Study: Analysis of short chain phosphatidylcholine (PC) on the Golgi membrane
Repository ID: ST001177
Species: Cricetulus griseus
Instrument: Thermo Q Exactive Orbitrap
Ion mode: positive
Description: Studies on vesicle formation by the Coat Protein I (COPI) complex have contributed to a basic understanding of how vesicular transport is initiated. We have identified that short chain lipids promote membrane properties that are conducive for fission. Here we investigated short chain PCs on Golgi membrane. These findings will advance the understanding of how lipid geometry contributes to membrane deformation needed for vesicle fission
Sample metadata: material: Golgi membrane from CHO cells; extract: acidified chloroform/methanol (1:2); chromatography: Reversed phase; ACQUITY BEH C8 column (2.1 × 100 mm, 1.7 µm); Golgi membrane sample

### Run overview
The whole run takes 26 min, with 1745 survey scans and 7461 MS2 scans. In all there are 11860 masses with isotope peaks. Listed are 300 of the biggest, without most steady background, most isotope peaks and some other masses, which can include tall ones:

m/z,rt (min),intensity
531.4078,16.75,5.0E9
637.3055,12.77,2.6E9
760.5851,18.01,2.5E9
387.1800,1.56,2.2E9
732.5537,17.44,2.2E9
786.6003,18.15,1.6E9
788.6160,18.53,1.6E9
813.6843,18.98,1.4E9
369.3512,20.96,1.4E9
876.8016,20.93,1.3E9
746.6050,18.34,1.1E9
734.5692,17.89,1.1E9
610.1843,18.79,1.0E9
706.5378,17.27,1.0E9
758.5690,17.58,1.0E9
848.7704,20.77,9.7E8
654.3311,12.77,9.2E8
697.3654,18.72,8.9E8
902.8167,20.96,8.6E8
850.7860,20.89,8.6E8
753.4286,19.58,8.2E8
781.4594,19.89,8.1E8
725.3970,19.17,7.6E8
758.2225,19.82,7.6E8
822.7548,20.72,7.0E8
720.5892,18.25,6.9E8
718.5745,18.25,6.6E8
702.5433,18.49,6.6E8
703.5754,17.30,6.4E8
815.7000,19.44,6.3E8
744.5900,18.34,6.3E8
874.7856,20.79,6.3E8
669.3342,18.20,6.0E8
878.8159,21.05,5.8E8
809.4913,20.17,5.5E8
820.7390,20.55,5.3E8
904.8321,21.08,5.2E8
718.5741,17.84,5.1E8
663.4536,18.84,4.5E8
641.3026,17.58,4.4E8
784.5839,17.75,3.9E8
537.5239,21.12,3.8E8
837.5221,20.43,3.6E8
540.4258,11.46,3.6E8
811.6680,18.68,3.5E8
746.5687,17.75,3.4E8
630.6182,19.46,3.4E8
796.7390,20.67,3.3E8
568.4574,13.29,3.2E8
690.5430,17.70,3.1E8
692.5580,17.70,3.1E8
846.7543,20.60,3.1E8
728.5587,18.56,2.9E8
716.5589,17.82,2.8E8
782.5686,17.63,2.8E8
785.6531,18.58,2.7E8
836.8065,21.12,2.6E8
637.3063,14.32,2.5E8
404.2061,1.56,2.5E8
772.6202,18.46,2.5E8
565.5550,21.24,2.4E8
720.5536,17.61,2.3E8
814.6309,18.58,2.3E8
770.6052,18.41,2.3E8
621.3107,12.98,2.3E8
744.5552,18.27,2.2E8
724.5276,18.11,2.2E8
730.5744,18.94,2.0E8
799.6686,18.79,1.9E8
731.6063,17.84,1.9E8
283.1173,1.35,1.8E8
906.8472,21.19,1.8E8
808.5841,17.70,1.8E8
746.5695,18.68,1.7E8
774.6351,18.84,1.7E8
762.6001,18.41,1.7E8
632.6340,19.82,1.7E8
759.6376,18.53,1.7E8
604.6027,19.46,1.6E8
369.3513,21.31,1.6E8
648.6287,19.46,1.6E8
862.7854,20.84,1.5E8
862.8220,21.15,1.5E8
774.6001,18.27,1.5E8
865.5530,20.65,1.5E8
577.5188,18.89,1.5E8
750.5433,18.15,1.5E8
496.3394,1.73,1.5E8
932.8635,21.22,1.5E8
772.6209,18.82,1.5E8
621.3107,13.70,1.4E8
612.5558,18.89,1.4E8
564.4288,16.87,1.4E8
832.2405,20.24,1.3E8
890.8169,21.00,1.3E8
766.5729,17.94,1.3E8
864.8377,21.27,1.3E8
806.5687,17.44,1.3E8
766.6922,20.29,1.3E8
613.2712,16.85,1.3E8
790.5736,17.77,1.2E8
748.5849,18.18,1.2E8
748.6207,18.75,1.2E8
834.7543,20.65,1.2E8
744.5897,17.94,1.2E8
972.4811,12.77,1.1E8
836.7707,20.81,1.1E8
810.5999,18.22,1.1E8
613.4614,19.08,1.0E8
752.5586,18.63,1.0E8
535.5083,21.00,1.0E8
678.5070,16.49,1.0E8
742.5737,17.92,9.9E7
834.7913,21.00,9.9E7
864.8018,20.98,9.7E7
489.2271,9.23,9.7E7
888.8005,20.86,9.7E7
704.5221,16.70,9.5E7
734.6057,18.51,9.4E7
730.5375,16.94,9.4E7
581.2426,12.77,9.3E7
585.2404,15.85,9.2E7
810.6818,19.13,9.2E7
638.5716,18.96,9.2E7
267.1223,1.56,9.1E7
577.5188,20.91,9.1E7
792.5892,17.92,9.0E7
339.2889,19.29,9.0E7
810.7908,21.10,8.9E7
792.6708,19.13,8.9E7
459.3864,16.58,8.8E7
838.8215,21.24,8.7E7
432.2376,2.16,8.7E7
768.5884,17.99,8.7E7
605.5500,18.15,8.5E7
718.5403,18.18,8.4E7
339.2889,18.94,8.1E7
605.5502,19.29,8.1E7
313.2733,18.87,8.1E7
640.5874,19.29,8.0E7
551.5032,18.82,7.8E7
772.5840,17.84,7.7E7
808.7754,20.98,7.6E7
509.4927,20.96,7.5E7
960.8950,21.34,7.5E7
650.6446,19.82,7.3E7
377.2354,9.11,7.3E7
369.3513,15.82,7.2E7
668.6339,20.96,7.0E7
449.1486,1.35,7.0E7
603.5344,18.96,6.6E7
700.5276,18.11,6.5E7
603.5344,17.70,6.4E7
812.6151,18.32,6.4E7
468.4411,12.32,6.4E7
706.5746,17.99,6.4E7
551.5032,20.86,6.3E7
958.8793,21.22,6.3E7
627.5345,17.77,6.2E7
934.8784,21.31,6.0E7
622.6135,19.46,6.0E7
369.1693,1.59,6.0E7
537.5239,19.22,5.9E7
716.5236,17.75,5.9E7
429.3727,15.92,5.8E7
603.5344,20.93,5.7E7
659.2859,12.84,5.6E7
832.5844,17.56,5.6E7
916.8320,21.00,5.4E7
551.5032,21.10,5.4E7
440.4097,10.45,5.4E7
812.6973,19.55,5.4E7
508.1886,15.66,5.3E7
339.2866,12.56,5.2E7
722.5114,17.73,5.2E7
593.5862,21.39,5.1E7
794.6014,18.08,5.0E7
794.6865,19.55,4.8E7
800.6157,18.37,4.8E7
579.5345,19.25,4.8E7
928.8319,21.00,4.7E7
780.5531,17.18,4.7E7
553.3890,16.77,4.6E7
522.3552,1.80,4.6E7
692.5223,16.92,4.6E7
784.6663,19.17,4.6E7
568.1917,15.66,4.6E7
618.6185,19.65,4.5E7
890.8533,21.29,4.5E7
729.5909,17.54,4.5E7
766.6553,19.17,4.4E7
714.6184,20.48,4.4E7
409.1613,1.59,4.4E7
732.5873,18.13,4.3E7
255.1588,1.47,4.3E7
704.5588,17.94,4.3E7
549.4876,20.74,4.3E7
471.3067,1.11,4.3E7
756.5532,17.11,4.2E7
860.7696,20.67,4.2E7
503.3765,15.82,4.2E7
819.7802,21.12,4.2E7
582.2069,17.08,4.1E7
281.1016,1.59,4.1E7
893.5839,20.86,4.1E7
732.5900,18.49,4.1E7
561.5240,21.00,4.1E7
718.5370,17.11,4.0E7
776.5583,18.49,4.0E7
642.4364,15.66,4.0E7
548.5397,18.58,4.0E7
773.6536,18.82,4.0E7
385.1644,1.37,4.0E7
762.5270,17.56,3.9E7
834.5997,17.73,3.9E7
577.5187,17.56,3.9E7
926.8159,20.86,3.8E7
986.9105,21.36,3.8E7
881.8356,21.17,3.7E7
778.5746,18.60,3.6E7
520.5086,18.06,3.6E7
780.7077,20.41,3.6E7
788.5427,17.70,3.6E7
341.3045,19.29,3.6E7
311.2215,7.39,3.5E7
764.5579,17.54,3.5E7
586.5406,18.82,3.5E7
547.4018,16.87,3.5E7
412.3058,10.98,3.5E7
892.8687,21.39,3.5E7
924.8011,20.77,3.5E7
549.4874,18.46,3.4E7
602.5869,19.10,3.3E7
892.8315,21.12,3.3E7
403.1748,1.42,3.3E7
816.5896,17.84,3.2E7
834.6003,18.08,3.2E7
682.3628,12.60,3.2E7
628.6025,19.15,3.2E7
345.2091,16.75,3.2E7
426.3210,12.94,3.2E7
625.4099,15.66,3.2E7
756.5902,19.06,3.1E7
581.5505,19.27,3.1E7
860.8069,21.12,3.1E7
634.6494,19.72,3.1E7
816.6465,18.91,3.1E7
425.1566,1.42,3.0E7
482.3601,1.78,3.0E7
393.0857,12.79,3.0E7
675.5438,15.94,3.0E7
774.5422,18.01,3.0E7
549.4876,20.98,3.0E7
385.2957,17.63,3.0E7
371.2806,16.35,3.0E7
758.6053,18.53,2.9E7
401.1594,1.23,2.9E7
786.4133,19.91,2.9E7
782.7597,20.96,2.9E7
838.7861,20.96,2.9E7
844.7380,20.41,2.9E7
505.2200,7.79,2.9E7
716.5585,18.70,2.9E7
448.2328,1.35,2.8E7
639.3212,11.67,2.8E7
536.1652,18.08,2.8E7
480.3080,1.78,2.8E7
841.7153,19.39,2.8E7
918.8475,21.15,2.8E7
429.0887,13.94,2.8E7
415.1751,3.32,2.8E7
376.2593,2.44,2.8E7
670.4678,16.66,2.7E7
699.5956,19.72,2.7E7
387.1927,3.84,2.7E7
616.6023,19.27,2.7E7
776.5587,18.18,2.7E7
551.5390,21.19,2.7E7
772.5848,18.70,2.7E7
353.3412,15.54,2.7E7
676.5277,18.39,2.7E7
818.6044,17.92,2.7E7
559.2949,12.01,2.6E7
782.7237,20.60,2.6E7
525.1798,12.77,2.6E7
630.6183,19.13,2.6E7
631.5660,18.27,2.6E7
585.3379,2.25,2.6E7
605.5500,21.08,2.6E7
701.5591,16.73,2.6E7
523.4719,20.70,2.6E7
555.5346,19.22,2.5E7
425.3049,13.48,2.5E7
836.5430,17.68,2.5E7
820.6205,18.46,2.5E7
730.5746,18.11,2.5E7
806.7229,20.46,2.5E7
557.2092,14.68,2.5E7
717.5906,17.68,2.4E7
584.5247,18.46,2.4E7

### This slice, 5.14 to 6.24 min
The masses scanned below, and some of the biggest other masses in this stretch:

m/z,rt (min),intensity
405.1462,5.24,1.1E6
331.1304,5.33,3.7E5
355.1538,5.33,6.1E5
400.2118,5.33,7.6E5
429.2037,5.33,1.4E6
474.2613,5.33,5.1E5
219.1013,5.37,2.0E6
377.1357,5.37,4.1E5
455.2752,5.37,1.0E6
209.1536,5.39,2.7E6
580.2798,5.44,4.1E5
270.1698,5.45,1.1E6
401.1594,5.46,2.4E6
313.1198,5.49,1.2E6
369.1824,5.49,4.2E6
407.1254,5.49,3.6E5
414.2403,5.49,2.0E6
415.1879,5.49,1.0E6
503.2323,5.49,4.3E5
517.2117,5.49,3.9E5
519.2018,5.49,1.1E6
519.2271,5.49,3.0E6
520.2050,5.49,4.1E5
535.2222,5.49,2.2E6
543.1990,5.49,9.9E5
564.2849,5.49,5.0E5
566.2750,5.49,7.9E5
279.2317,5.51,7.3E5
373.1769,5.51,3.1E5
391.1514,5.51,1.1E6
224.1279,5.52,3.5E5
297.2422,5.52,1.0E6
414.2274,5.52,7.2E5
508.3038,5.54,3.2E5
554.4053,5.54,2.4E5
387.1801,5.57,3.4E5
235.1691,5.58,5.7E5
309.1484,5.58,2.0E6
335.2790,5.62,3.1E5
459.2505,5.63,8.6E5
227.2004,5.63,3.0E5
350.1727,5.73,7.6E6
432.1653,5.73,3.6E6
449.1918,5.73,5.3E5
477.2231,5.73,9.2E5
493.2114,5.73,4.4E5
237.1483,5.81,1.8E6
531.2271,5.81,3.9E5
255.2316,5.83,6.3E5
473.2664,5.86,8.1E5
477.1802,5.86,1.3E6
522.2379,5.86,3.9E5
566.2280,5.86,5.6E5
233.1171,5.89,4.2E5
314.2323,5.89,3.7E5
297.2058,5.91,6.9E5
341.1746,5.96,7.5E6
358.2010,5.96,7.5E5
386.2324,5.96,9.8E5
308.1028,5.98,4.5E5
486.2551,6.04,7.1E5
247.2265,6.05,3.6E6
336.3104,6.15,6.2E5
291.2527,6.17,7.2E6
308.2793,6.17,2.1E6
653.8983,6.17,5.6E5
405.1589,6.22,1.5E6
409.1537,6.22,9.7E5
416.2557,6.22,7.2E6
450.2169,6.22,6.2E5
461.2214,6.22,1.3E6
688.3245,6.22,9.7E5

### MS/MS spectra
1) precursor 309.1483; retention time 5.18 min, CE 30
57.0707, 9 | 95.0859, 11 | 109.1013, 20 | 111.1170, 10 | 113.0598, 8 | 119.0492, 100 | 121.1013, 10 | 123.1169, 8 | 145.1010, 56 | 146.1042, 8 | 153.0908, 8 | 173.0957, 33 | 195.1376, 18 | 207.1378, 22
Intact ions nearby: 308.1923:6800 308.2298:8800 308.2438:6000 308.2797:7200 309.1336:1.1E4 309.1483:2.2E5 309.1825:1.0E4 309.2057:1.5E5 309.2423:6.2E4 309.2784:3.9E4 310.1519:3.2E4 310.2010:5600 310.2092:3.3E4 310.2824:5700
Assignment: Best ion formula, uncertain: C20H21O3+. A better scan would help confirm this. The spectrum may be mixed.
Peaks:
  173.0957: C12H13O+
  153.0908: C9H13O2+
  145.1010: C11H13+
  121.1013: C9H13+
  119.0492: C8H7O+
  113.0598: C6H9O2+
  111.1170: C8H15+
  109.1013: C8H13+
  95.0859: C7H11+
  57.0707: C4H9+

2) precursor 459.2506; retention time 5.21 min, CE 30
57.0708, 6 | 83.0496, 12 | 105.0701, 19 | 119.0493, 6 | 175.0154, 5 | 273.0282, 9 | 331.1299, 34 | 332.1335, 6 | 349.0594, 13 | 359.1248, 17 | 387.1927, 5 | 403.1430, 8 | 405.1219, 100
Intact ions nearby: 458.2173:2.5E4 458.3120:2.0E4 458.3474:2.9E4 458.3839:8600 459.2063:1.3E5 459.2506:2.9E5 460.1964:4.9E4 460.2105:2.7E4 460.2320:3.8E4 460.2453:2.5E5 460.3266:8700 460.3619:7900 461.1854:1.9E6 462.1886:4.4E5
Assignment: Fragments with one fitting formula: 105.0701 C8H9+, 83.0496 C5H7O+.

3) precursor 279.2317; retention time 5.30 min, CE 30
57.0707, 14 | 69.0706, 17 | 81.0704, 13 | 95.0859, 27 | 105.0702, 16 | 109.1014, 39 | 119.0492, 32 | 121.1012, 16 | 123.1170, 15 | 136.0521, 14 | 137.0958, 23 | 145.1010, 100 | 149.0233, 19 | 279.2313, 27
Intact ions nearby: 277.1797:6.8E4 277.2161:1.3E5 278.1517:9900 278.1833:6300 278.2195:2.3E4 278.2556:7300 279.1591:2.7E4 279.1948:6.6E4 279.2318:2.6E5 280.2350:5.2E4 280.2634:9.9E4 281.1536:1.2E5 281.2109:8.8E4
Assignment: The ion is C18H31O2+.
Peaks:
  279.2313: C18H31O2+ (precursor)
  145.1010: C11H13+
  137.0958: C9H13O+
  121.1012: C9H13+
  119.0492: C8H7O+
  109.1014: C8H13+
  105.0702: C8H9+
  95.0859: C7H11+
  81.0704: C6H9+
  69.0706: C5H9+
  57.0707: C4H9+

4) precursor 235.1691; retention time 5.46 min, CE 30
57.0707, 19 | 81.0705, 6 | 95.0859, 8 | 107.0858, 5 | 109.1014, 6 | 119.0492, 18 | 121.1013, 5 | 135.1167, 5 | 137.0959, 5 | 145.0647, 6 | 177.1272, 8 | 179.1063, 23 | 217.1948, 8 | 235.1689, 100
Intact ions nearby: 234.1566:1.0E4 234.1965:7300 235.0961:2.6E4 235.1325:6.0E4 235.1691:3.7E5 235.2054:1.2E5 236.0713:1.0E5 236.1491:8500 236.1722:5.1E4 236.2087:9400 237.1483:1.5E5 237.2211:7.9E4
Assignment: C15H23O2+; most likely C15H22O2 as [M+H]+. No structure assigned.
Chance of each structure for C15H22O2 [M+H]+:
  0.21 3,5-Ditert-butyl-4-hydroxybenzaldehyde, CC(C)(C)c1cc(C=O)cc(C(C)(C)C)c1O
  0.13 3,5-Di-tert-butylsalicylaldehyde, CC(C)(C)c1cc(C=O)c(O)c(C(C)(C)C)c1
  0.04 3,5-Di-tert-butylbenzoic acid, CC(C)(C)c1cc(C(=O)O)cc(C(C)(C)C)c1
  0.62 none of these
Peaks:
  235.1689: C15H23O2+ (precursor)
  179.1063: C11H15O2+
  177.1272: C12H17O+
  137.0959: C9H13O+
  135.1167: C10H15+
  121.1013: C9H13+
  119.0492: C8H7O+
  109.1014: C8H13+
  107.0858: C8H11+
  95.0859: C7H11+
  81.0705: C6H9+
  57.0707: C4H9+

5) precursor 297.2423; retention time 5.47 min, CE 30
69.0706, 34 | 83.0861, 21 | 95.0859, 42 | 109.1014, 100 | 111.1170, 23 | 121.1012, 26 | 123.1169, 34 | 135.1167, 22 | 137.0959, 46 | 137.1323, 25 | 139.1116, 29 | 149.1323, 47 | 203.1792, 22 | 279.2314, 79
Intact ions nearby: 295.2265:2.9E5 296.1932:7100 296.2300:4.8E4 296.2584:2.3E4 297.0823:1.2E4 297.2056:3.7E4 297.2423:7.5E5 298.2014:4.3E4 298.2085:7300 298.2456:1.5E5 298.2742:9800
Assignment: The ion is C18H33O3+.
Peaks:
  279.2314: C18H31O2+
  203.1792: C15H23+
  149.1323: C11H17+
  139.1116: C9H15O+
  137.1323: C10H17+
  137.0959: C9H13O+
  135.1167: C10H15+
  121.1012: C9H13+
  111.1170: C8H15+
  109.1014: C8H13+
  95.0859: C7H11+
  83.0861: C6H11+
  69.0706: C5H9+

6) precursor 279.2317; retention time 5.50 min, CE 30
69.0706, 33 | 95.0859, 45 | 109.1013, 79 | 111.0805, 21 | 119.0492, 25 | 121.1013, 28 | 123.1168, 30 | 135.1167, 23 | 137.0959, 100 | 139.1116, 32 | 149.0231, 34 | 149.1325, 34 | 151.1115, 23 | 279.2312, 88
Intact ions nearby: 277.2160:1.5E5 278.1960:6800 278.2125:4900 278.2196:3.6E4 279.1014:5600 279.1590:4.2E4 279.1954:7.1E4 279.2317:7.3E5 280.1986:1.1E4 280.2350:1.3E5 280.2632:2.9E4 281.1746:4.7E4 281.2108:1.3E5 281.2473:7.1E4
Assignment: Comes out with scan 5, which has this ion among its fragments, so it may be a piece broken off in the ion source. Going by this scan only: The ion is C18H31O2+.
Peaks:
  279.2312: C18H31O2+ (precursor)
  151.1115: C10H15O+
  149.1325: C11H17+
  139.1116: C9H15O+
  137.0959: C9H13O+
  135.1167: C10H15+
  121.1013: C9H13+
  119.0492: C8H7O+
  111.0805: C7H11O+
  109.1013: C8H13+
  95.0859: C7H11+
  69.0706: C5H9+

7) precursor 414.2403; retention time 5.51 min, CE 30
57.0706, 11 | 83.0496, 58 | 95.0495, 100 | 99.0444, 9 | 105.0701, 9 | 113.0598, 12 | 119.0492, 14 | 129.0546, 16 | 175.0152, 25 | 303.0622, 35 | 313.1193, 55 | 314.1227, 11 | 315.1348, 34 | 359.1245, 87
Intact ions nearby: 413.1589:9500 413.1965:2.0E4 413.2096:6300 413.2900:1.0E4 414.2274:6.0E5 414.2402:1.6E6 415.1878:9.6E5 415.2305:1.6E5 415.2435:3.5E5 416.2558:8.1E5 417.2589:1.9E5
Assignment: Fragments with one fitting formula: 129.0546 C6H9O3+, 113.0598 C6H9O2+, 105.0701 C8H9+, 99.0444 C5H7O2+, 95.0495 C6H7O+, 83.0496 C5H7O+.

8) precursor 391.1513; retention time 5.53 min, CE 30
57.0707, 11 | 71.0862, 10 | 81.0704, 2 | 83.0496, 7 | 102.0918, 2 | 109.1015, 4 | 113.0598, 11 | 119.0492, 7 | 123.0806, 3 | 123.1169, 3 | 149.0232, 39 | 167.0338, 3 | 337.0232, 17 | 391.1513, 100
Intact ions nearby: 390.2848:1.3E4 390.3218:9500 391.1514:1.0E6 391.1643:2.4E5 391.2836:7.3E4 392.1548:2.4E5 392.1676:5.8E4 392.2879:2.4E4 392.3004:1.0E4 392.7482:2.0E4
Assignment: Fragments with one fitting formula: 123.0806 C8H11O+, 113.0598 C6H9O2+, 109.1015 C8H13+, 102.0918 C5H12NO+, 83.0496 C5H7O+, 81.0704 C6H9+, 71.0862 C5H11+.

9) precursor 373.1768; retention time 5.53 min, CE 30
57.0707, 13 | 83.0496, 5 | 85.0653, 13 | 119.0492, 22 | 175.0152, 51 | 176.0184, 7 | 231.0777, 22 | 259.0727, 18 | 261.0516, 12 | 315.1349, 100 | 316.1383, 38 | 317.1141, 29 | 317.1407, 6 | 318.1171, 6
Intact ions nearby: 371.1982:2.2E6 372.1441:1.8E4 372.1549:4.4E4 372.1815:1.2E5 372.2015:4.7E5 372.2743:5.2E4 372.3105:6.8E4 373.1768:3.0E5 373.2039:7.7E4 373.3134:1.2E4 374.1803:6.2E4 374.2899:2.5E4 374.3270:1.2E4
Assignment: Precursor loses C4H8 to 317.1141. Fragments with one fitting formula: 85.0653 C5H9O+.

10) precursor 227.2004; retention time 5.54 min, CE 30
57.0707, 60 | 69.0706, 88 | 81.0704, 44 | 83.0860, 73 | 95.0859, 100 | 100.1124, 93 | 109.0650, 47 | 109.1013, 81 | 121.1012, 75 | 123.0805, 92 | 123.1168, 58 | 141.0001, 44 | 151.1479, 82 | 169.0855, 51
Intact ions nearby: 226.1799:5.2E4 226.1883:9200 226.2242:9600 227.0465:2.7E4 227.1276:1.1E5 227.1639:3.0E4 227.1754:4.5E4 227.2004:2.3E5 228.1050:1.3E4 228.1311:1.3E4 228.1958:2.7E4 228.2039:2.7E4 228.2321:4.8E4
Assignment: C14H27O2+; most likely C14H26O2 as [M+H]+. No structure assigned.
Peaks:
  151.1479: C11H19+
  123.0805: C8H11O+
  121.1012: C9H13+
  109.1013: C8H13+
  109.0650: C7H9O+
  95.0859: C7H11+
  83.0860: C6H11+
  81.0704: C6H9+
  69.0706: C5H9+
  57.0707: C4H9+

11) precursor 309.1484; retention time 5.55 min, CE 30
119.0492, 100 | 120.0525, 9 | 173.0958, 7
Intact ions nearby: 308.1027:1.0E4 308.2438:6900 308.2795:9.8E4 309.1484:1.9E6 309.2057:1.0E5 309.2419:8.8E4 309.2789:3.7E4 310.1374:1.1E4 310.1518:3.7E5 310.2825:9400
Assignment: Best ion formula, uncertain: C20H21O3+.
Peaks:
  173.0958: C12H13O+
  119.0492: C8H7O+

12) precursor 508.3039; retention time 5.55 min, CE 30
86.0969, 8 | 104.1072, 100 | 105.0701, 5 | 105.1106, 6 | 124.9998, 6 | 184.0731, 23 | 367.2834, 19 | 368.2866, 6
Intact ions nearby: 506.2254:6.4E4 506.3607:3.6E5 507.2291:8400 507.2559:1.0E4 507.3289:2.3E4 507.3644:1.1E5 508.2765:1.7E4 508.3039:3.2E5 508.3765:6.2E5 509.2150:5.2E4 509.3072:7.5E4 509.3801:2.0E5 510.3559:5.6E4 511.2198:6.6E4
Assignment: The ion is C24H47NO8P+.
Peaks:
  184.0731: C5H15NO4P+
  124.9998: C2H6O4P+
  105.0701: C8H9+
  104.1072: C5H14NO+
  86.0969: C5H12N+

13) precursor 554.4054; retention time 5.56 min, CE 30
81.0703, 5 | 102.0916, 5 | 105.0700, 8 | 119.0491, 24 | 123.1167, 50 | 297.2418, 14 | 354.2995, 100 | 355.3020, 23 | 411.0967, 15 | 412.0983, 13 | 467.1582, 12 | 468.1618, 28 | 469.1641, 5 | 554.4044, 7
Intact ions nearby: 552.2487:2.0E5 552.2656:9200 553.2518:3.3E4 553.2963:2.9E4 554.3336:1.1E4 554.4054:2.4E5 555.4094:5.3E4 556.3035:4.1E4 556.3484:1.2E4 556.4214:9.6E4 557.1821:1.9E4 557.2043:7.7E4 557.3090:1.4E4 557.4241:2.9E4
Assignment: Fragments with one fitting formula: 105.0700 C8H9+.

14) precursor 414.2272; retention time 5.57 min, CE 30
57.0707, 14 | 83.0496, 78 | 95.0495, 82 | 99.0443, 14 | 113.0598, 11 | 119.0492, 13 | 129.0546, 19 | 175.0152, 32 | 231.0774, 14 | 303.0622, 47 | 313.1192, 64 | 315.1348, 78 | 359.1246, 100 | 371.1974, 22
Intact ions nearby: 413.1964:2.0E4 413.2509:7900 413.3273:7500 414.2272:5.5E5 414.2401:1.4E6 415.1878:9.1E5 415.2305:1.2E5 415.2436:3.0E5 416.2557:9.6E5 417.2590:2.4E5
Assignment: C24H32NO5+; most likely C24H28O5 as [M+NH4]+. No structure assigned. Some main peaks are unassigned, so the spectrum may be mixed. The spectrum may be mixed.

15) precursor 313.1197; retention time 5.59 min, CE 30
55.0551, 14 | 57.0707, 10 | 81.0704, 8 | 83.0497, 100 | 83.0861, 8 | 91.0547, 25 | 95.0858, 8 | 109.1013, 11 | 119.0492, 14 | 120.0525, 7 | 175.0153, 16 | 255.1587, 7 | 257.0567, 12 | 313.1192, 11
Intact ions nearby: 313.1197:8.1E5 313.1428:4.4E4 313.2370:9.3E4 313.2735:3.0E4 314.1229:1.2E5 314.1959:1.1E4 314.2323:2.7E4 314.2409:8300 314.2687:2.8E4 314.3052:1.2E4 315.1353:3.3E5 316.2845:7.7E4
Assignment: Precursor loses C4H8 to 257.0567. Ranked ion formulas (unconfirmed): C15H22O5P+ 0.76. Top candidate: [M+H]+ of C15H21O5P. Under C15H22O5P+: fragments: 175.0153 C6H8O4P+, 119.0492 C8H7O+, 109.1013 C8H13+, 95.0858 C7H11+, 91.0547 C7H7+, 83.0861 C6H11+, 83.0497 C5H7O+, 81.0704 C6H9+, 57.0707 C4H9+, 55.0551 C4H7+.

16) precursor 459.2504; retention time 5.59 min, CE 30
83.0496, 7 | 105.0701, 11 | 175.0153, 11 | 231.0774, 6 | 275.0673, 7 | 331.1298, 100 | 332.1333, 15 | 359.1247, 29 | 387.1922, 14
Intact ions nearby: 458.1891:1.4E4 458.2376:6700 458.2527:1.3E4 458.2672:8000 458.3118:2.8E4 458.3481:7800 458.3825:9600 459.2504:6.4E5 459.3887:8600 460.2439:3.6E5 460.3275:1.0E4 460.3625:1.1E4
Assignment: Fragments with one fitting formula: 105.0701 C8H9+, 83.0496 C5H7O+.

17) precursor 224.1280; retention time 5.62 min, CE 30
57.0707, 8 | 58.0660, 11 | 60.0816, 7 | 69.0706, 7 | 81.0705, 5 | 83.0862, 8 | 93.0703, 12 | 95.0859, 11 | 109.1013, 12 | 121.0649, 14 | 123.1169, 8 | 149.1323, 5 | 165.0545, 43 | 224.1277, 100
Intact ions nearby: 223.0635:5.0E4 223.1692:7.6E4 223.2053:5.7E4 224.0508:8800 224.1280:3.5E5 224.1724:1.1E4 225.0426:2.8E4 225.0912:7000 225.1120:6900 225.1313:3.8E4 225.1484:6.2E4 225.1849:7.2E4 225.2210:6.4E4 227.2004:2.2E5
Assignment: The ion is C12H18NO3+.
Peaks:
  224.1277: C12H18NO3+ (precursor)
  165.0545: C9H9O3+
  149.1323: C11H17+
  121.0649: C8H9O+
  109.1013: C8H13+
  95.0859: C7H11+
  93.0703: C7H9+
  83.0862: C6H11+
  81.0705: C6H9+
  69.0706: C5H9+
  60.0816: C3H10N+
  58.0660: C3H8N+
  57.0707: C4H9+

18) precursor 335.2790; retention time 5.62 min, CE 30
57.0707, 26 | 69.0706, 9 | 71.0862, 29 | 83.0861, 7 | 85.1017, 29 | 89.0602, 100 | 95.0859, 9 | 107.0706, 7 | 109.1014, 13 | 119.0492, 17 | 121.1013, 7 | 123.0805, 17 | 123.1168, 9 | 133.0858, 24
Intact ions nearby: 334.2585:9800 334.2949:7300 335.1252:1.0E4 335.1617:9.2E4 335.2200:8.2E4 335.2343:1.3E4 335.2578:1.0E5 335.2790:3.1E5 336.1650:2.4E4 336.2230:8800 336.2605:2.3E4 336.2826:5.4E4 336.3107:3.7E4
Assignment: Tentatively 2-[2-[2-(2-decoxyethoxy)ethoxy]ethoxy]ethanol, CCCCCCCCCCOCCOCCOCCOCCO or a related isomer (C18H38O5, [M+H]+). Likely class: Organooxygen compounds. The spectrum may be mixed.
Peaks:
  123.0805: C8H11O+
  121.1013: C9H13+
  109.1014: C8H13+
  107.0706: C4H11O3+
  95.0859: C7H11+
  85.1017: C6H13+
  83.0861: C6H11+
  71.0862: C5H11+
  69.0706: C5H9+
  57.0707: C4H9+

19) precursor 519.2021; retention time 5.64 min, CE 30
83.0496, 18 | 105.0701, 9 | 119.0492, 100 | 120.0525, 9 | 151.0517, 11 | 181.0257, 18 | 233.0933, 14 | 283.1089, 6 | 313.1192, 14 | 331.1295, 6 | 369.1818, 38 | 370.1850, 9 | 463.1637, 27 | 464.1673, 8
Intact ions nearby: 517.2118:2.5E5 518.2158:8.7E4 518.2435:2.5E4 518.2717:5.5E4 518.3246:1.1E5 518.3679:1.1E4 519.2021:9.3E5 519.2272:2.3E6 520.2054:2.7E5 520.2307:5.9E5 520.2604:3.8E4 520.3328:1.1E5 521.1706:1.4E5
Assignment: Fragments with one fitting formula: 105.0701 C8H9+, 83.0496 C5H7O+. The spectrum may be mixed.

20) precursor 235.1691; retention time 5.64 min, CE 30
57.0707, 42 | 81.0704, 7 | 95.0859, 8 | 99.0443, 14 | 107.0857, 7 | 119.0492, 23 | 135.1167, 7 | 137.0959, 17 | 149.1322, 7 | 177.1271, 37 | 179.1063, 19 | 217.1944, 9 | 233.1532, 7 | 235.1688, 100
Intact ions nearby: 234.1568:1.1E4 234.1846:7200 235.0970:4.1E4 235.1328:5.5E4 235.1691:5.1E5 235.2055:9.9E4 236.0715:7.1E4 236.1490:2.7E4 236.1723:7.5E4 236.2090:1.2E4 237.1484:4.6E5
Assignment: C15H23O2+; most likely C15H22O2 as [M+H]+. No structure assigned.
Chance of each structure for C15H22O2 [M+H]+:
  0.17 3,5-Ditert-butyl-4-hydroxybenzaldehyde, CC(C)(C)c1cc(C=O)cc(C(C)(C)C)c1O
  0.83 none of these
Peaks:
  235.1688: C15H23O2+ (precursor)
  179.1063: C11H15O2+
  177.1271: C12H17O+
  149.1322: C11H17+
  137.0959: C9H13O+
  135.1167: C10H15+
  119.0492: C8H7O+
  107.0857: C8H11+
  99.0443: C5H7O2+
  95.0859: C7H11+
  81.0704: C6H9+
  57.0707: C4H9+

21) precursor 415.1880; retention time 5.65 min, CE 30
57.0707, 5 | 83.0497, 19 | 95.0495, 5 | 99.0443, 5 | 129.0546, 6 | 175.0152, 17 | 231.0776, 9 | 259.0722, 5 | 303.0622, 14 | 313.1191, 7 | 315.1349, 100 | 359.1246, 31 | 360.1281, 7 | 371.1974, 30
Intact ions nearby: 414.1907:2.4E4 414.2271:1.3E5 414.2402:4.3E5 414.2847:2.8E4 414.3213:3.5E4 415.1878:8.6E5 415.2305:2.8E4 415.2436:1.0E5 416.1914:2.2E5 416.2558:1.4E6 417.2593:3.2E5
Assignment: Fragments with one fitting formula: 129.0546 C6H9O3+, 95.0495 C6H7O+, 83.0497 C5H7O+.

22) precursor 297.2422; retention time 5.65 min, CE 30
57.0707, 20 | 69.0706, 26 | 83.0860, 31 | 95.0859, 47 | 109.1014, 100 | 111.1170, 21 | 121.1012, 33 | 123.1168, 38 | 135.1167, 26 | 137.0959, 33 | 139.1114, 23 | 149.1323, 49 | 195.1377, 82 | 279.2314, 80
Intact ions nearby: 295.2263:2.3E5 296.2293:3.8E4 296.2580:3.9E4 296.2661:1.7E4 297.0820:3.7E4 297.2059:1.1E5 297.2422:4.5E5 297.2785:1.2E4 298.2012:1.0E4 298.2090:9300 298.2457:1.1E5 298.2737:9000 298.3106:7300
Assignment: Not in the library, but it fragments like FA 18:2 offset by +15.9949 = +O. So [M+H]+ of C18H32O3. The scaffold is a hypothesis.
Peaks:
  279.2314: C18H31O2+
  195.1377: C12H19O2+
  149.1323: C11H17+
  139.1114: C9H15O+
  137.0959: C9H13O+
  135.1167: C10H15+
  121.1012: C9H13+
  111.1170: C8H15+
  109.1014: C8H13+
  95.0859: C7H11+
  83.0860: C6H11+
  69.0706: C5H9+
  57.0707: C4H9+

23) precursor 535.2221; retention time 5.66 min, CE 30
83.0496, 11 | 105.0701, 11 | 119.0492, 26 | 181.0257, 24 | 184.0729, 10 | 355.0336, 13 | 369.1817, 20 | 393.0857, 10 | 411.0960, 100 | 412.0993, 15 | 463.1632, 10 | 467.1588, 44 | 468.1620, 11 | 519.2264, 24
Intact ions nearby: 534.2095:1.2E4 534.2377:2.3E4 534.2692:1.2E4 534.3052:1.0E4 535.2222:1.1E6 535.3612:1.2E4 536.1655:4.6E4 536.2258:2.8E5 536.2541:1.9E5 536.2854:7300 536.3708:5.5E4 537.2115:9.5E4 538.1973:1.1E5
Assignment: Fragments with one fitting formula: 105.0701 C8H9+, 83.0496 C5H7O+.

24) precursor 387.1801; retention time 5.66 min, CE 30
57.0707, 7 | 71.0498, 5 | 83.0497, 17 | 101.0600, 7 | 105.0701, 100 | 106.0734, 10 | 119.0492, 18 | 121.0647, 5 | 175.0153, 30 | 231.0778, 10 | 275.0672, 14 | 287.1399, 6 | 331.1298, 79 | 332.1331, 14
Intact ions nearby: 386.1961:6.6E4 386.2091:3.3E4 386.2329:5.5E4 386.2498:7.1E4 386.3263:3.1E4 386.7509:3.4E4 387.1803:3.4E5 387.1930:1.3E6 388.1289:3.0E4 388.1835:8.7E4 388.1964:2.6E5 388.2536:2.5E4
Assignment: Tentatively Cc1ccc(C2OC3COC(c4ccc(C)cc4)OC3C(C(O)CO)O2)cc1 or a related isomer (C22H26O6, [M+H]+). The spectrum may be mixed.

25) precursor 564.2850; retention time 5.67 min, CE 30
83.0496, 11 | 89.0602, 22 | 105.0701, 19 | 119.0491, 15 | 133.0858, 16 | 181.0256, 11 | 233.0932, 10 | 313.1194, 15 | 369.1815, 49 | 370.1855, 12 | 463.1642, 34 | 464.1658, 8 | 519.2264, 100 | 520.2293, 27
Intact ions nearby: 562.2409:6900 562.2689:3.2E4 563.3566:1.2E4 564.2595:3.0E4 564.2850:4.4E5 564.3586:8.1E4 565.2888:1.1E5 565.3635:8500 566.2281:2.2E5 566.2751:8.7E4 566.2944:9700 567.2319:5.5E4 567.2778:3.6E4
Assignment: Fragments with one fitting formula: 133.0858 C6H13O3+, 105.0701 C8H9+, 89.0602 C4H9O2+, 83.0496 C5H7O+. Commonly read as 133.0858 (polyethylene glycol unit), 89.0602 (polyethylene glycol unit), though other structures fit.

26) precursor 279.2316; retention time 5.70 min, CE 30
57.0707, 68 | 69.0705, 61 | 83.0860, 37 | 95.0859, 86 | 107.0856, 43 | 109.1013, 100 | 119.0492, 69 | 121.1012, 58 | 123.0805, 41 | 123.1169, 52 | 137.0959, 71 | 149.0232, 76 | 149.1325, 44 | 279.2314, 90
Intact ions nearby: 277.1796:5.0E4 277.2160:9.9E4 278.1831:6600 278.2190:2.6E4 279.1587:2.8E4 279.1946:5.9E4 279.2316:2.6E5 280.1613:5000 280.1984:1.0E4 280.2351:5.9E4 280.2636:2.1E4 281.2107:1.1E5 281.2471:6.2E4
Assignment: Appears at about the same time as scan 22, and together they fit one molecule, C18H32O3, as [M+H]+ there and [M+H-H2O]+ here. So this ion is probably C18H31O2+.
Peaks:
  279.2314: C18H31O2+ (precursor)
  149.1325: C11H17+
  137.0959: C9H13O+
  123.0805: C8H11O+
  121.1012: C9H13+
  119.0492: C8H7O+
  109.1013: C8H13+
  107.0856: C8H11+
  95.0859: C7H11+
  83.0860: C6H11+
  69.0705: C5H9+
  57.0707: C4H9+

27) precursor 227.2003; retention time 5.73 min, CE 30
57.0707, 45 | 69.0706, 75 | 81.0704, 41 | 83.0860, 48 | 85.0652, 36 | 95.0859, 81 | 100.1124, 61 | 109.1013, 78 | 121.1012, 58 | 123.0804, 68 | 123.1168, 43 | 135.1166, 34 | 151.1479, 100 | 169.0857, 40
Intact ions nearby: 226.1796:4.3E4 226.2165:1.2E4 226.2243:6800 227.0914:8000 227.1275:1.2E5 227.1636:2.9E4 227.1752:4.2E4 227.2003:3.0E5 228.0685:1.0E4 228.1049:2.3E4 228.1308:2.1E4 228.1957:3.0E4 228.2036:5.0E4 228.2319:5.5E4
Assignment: C14H27O2+; most likely C14H26O2 as [M+H]+. No structure assigned.
Peaks:
  151.1479: C11H19+
  123.0804: C8H11O+
  121.1012: C9H13+
  109.1013: C8H13+
  95.0859: C7H11+
  85.0652: C5H9O+
  83.0860: C6H11+
  81.0704: C6H9+
  69.0706: C5H9+
  57.0707: C4H9+

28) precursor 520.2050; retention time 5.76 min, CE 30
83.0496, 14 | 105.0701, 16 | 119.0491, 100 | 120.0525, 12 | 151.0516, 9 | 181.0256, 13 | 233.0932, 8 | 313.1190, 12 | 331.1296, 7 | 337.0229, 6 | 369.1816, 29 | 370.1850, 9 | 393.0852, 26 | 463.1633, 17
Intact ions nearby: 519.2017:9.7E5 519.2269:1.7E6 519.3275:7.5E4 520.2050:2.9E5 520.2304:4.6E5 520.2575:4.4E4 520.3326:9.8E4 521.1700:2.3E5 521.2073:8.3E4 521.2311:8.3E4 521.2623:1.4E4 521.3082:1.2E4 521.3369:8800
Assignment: Fragments with one fitting formula: 105.0701 C8H9+, 83.0496 C5H7O+. The spectrum may be mixed.

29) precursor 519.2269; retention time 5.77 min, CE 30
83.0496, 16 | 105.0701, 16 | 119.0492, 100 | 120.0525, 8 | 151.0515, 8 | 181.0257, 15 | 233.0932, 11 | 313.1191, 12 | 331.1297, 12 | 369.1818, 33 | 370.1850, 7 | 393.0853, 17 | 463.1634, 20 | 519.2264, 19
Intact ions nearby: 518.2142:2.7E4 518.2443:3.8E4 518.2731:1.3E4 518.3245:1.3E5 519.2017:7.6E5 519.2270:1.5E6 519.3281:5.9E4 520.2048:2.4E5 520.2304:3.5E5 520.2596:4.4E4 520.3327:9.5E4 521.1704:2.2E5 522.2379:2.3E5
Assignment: Fragments with one fitting formula: 105.0701 C8H9+, 83.0496 C5H7O+.

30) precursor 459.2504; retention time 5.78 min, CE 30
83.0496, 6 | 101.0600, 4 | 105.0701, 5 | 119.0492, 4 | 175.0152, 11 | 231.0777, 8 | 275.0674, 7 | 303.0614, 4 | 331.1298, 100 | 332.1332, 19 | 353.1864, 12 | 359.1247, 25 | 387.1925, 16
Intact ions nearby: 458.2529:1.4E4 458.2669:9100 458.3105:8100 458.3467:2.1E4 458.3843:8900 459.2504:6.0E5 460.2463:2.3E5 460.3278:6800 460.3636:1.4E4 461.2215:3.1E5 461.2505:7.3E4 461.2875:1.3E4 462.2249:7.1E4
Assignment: Fragments with one fitting formula: 105.0701 C8H9+, 83.0496 C5H7O+.

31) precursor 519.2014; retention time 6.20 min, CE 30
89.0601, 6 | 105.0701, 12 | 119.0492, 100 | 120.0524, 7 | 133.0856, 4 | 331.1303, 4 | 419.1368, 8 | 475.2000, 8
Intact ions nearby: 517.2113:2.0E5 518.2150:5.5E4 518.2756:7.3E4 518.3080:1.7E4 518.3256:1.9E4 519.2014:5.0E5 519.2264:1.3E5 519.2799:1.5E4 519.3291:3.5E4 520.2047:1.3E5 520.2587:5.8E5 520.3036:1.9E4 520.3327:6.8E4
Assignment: Fragments with one fitting formula: 105.0701 C8H9+, 89.0601 C4H9O2+.

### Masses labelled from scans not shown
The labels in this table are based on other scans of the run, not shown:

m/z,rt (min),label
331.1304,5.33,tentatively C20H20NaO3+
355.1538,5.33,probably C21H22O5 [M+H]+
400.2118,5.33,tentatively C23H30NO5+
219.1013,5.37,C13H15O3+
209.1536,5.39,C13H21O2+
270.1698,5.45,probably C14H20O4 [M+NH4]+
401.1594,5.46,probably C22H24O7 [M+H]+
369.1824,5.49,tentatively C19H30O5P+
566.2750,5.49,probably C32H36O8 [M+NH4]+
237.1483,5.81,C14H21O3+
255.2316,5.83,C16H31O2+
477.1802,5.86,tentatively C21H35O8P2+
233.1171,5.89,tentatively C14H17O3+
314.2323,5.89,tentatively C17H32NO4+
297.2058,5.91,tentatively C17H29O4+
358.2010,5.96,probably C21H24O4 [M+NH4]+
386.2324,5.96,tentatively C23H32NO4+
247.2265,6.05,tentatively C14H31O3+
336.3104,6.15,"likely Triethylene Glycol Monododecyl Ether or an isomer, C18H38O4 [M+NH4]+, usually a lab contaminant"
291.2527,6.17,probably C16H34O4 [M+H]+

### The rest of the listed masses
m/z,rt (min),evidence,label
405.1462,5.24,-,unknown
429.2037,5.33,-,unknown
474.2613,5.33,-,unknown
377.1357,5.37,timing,probably [M+Na]+ of the molecule that gives 355.1538 (C21H22O5)
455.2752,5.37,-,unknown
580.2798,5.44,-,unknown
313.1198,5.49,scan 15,unknown
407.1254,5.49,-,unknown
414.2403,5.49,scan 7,unknown
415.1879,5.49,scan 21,unknown
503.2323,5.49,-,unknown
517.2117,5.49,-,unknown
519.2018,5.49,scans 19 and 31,unknown
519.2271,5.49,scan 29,unknown
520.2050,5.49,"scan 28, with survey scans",probably an isotope peak of 519.2018
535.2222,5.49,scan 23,unknown
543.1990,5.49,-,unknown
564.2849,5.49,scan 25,unknown
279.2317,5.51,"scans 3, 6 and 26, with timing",probably [M+H-H2O]+ of the molecule that gives 297.2422 (C18H32O3)
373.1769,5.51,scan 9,unknown
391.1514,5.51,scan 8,unknown
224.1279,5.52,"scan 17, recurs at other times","C12H18NO3+ (perhaps background, or a peak's tail)"
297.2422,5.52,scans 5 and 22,probably C18H32O3 [M+H]+
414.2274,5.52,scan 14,probably C24H28O5 [M+NH4]+ (the spectrum may be mixed)
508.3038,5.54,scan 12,C24H47NO8P+
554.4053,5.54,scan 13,unknown
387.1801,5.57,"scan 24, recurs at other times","tentatively Cc1ccc(C2OC3COC(c4ccc(C)cc4)OC3C(C(O)CO)O2)cc1 or an isomer, C22H26O6 [M+H]+ (the spectrum may be mixed) (perhaps background, or a peak's tail)"
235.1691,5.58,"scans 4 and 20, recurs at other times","probably C15H22O2 [M+H]+ (perhaps background, or a peak's tail)"
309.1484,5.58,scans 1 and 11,tentatively C20H21O3+ (the spectrum may be mixed)
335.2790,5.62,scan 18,"tentatively 2-[2-[2-(2-decoxyethoxy)ethoxy]ethoxy]ethanol or an isomer, C18H38O5 [M+H]+ (the spectrum may be mixed), usually a lab contaminant"
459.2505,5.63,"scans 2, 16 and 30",unknown
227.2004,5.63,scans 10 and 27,probably C14H26O2 [M+H]+
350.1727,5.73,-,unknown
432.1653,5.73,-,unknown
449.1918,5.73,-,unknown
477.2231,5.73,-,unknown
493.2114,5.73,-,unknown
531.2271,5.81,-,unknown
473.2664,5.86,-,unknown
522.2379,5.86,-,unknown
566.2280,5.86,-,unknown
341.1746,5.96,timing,probably [M+H]+ of the molecule that gives 358.2010 (C21H24O4)
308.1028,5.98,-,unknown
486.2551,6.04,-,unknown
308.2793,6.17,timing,probably [M+NH4]+ of the molecule that gives 291.2527 (C16H34O4)
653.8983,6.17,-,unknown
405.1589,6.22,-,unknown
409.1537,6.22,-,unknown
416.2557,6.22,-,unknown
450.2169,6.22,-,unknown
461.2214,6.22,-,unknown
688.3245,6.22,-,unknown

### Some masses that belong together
- At 5.33 min, 2 masses probably come from one molecule, C21H22O5: 355.1538 [M+H]+ and 377.1357 [M+Na]+.
- At 5.52 min, 2 masses probably come from one molecule, C18H32O3: 297.2422 [M+H]+ and 279.2317 [M+H-H2O]+.
- At 5.96 min, 2 masses probably come from one molecule, C21H24O4: 358.2010 [M+NH4]+ and 341.1746 [M+H]+.
- At 6.17 min, 2 masses probably come from one molecule, C16H34O4: 291.2527 [M+H]+ and 308.2793 [M+NH4]+.